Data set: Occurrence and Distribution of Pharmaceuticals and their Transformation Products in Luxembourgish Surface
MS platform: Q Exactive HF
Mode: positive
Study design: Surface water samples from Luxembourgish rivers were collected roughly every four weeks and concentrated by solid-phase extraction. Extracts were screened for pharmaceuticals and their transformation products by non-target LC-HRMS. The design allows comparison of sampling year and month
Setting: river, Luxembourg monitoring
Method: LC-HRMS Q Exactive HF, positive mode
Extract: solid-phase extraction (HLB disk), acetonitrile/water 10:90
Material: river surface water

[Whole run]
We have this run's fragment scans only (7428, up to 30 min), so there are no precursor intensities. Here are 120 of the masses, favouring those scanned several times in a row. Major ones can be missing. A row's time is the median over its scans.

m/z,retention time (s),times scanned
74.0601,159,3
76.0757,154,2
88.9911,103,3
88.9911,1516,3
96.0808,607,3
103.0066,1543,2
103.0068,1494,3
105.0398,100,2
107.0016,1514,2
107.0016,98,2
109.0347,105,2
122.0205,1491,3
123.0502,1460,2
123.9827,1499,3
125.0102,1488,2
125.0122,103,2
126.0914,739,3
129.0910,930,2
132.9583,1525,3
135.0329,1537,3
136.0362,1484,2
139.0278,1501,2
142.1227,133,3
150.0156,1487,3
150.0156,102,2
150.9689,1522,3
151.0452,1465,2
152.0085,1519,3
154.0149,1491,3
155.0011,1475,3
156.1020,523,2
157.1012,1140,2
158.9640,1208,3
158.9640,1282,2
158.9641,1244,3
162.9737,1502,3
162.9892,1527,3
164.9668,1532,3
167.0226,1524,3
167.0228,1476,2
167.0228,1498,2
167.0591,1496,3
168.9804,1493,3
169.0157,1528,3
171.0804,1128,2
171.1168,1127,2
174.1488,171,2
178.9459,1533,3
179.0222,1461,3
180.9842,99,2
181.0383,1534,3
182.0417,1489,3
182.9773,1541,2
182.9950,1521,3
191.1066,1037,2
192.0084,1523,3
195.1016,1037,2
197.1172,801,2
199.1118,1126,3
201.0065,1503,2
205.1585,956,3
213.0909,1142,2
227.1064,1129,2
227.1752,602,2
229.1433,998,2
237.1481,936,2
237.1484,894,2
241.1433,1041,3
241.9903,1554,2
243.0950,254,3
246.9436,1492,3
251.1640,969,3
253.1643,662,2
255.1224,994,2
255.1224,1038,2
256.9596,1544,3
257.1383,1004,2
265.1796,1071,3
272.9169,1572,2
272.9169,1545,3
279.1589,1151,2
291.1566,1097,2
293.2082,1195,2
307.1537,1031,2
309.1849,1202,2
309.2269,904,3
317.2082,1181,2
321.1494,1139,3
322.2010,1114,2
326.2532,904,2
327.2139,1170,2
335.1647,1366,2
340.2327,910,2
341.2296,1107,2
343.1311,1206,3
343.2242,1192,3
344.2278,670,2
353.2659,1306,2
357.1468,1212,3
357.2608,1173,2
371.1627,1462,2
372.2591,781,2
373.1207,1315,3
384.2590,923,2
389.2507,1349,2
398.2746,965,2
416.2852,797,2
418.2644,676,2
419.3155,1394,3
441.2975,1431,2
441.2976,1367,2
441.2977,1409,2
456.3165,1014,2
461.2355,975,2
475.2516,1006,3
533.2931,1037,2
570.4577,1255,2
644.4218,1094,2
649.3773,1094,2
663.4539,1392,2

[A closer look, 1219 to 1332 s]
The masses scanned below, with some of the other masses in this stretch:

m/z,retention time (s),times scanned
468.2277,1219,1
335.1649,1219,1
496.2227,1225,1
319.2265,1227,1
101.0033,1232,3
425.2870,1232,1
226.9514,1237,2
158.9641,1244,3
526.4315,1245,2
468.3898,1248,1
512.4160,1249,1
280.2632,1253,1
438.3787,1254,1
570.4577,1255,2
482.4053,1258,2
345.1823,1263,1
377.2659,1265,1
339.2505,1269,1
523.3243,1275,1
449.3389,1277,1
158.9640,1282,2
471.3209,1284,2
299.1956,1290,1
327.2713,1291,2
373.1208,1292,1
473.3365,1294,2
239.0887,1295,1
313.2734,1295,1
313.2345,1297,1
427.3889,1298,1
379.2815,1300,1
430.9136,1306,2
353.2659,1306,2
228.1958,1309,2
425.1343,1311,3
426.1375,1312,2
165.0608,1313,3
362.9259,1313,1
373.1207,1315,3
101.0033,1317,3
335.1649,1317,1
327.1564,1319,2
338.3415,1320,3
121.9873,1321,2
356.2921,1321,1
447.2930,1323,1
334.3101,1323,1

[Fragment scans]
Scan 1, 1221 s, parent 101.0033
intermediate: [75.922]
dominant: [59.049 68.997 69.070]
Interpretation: Best ion formula, uncertain: C2H6NaOS+. This ion alone may not settle the call.

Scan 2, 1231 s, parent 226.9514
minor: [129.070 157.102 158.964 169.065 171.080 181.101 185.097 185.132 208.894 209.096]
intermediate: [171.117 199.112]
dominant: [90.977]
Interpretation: Likely salt cluster ion. Estimated probability 0.97.

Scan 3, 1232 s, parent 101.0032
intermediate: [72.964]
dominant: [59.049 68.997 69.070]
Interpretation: Ion formula C2H6NaOS+; adduct and structure open. This ion alone may not settle the call.

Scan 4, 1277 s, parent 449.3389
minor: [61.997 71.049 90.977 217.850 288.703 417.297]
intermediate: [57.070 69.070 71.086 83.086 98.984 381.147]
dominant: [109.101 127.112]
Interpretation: Best ion formula, uncertain: C24H50O5P+. Estimated probability 0.54.
Assigned peaks:
57.070 = C4H9+
69.070 = C5H9+
71.049 = C4H7O+
71.086 = C5H11+
83.086 = C6H11+
98.984 = H4O4P+
109.101 = C8H13+
127.112 = C8H15O+

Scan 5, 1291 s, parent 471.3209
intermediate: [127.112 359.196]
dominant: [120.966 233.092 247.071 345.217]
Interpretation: Ion C24H49NaO5P+, likely [M+Na]+ of C24H49O5P; structure open. Estimated probability 0.95. Likely class: Organic phosphoric acids and derivatives.
Ranked candidates for C24H49O5P [M+Na]+:
bis(2-ethylhexyl) (2-ethyl-6-oxohexyl) phosphate, CCCCC(CC)COP(=O)(OCC(CC)CCCC)OCC(CC)CCCC=O 0.43
CCCCC(CC)COP(=O)(OCC(CC)CCCC)OCC(CC)CCC(C)=O (in silico) 0.03
other 0.54
Assigned peaks:
127.112 = C8H15O+
233.092 = C8H19NaO4P+
247.071 = C8H17NaO5P+
345.217 = C16H35NaO4P+
359.196 = C16H33NaO5P+

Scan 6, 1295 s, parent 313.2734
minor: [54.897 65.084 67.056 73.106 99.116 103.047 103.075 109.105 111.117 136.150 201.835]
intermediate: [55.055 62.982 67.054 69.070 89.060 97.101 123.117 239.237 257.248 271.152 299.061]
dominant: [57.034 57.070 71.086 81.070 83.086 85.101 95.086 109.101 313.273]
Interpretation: Ion formula C19H37O3+; adduct and structure open. Estimated probability 1.00. Likely class: Glycerolipids.
Assigned peaks:
55.055 = C4H7+
57.034 = C3H5O+
57.070 = C4H9+
67.054 = C5H7+
69.070 = C5H9+
71.086 = C5H11+
81.070 = C6H9+
83.086 = C6H11+
85.101 = C6H13+
95.086 = C7H11+
97.101 = C7H13+
99.116 = C7H15+
103.075 = C5H11O2+
109.101 = C8H13+
123.117 = C9H15+
239.237 = C16H31O+
257.248 = C16H33O2+
313.273 = C19H37O3+ precursor

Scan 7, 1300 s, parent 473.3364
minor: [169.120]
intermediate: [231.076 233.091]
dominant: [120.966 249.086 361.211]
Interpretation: Ion C24H51NaO5P+, likely [M+Na]+ of C24H51O5P; structure open. Estimated probability 0.96. Likely class: Organic phosphoric acids and derivatives.
Assigned peaks:
231.076 = C8H17NaO4P+
233.091 = C8H19NaO4P+
249.086 = C8H19NaO5P+
361.211 = C16H35NaO5P+

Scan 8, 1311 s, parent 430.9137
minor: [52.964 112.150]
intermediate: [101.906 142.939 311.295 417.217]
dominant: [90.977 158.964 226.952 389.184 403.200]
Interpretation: Likely salt cluster ion. Estimated probability 0.84.

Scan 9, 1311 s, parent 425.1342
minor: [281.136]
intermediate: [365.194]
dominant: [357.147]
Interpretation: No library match. Ranked ion formulas (unconfirmed): C19H27ClNaO7+, score 0.08.

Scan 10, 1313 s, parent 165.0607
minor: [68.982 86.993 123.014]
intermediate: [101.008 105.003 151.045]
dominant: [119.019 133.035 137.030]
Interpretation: Probably not a sample metabolite as such: magnesium adduct ion, MgC4H13O5+. Estimated probability 0.94.

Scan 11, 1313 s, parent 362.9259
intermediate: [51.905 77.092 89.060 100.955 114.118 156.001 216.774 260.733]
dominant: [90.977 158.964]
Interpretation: Likely salt cluster ion. Estimated probability 0.94.

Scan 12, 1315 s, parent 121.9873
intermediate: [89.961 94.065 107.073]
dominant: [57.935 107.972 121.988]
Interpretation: Likely inorganic or metal-containing ion. Estimated probability 0.80.

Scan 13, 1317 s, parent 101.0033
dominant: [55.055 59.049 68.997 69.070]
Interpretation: Ion formula C2H6NaOS+; adduct and structure open. This ion alone may not settle the call.

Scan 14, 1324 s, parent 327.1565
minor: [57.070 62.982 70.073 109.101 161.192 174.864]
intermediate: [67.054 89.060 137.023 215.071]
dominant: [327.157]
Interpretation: Best ion formula, uncertain: C18H24NaO4+. Estimated probability 0.51.
Assigned peaks:
57.070 = C4H9+
67.054 = C5H7+
109.101 = C8H13+
137.023 = C7H5O3+
215.071 = C13H11O3+
327.157 = C18H24NaO4+ precursor

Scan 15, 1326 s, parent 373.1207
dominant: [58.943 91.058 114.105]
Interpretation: Best ion formula, uncertain: C19H21N2O4S+. Estimated probability 0.54.
Ranked candidates for C19H20N2O4S [M+H]+:
CN1c2ccc(C3CN(Cc4ccccc4)C(=O)CO3)cc2CS1(=O)=O 0.48
other 0.52
Assigned peaks:
91.058 = C4H11S+

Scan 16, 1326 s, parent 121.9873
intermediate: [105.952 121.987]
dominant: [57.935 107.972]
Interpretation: Likely inorganic or metal-containing ion. Estimated probability 0.80.

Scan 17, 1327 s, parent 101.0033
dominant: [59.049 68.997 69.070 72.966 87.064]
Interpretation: Ion formula C2H6NaOS+; adduct and structure open. This ion alone may not settle the call.

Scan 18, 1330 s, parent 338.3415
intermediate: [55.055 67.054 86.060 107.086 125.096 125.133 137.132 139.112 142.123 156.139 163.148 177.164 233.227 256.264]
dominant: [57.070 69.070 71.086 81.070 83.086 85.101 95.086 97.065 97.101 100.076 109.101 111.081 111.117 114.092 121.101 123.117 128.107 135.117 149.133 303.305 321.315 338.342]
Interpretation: Ion C22H44NO+, likely [M+H]+ of C22H43NO; structure open. Estimated probability 0.95. Likely class: Fatty Acyls.
Assigned peaks:
55.055 = C4H7+
57.070 = C4H9+
67.054 = C5H7+
69.070 = C5H9+
71.086 = C5H11+
81.070 = C6H9+
83.086 = C6H11+
85.101 = C6H13+
86.060 = C4H8NO+
95.086 = C7H11+
97.065 = C6H9O+
97.101 = C7H13+
100.076 = C5H10NO+
107.086 = C8H11+
109.101 = C8H13+
111.081 = C7H11O+
111.117 = C8H15+
114.092 = C6H12NO+
121.101 = C9H13+
123.117 = C9H15+
125.096 = C8H13O+
125.133 = C9H17+
128.107 = C7H14NO+
135.117 = C10H15+
137.132 = C10H17+
139.112 = C9H15O+
142.123 = C8H16NO+
149.133 = C11H17+
156.139 = C9H18NO+
163.148 = C12H19+
177.164 = C13H21+
256.264 = C16H34NO+
303.305 = C22H39+
321.315 = C22H41O+
338.342 = C22H44NO+ precursor

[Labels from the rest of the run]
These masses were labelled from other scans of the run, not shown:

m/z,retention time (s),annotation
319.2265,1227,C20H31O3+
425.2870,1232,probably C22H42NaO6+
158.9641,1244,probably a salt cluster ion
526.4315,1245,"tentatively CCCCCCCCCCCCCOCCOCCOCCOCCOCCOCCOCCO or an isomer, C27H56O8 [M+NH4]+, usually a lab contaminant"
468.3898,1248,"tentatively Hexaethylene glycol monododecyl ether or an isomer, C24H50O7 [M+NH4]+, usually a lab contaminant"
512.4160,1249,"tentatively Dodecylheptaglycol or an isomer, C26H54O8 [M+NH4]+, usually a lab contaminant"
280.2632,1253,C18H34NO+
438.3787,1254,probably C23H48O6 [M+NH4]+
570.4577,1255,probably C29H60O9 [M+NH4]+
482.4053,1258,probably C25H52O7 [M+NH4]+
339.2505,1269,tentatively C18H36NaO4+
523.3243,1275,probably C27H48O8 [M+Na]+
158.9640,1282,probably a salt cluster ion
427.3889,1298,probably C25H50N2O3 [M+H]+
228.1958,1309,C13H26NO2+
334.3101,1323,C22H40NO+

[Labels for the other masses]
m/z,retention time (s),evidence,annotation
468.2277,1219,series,"probably a PEG-type polymer or detergent, one of a series 44.026 Da apart in neutral mass"
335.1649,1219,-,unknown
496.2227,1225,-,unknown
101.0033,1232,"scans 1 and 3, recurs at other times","tentatively C2H6NaOS+ (perhaps background, or a peak's tail)"
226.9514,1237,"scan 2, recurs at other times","probably a salt cluster ion (perhaps background, or a peak's tail)"
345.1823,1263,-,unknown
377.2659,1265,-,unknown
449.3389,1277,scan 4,tentatively C24H50O5P+
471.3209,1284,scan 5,probably C24H49O5P [M+Na]+
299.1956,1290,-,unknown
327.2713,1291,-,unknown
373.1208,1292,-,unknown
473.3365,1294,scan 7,probably C24H51O5P [M+Na]+
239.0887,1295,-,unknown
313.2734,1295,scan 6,C19H37O3+
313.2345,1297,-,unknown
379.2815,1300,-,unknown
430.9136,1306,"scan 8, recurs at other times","probably a salt cluster ion (perhaps background, or a peak's tail)"
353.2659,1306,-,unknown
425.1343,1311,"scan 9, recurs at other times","unknown (perhaps background, or a peak's tail)"
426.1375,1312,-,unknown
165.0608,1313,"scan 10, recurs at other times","probably a magnesium adduct ion (perhaps background, or a peak's tail)"
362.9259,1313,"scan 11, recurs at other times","probably a salt cluster ion (perhaps background, or a peak's tail)"
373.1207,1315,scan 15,tentatively C19H21N2O4S+
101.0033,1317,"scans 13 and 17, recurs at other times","probably C2H6NaOS+ (perhaps background, or a peak's tail)"
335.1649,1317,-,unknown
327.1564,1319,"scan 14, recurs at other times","tentatively C18H24NaO4+ (perhaps background, or a peak's tail)"
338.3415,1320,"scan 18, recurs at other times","probably C22H43NO [M+H]+ (perhaps background, or a peak's tail)"
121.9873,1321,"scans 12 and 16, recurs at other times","probably an inorganic or metal-containing ion (perhaps background, or a peak's tail)"
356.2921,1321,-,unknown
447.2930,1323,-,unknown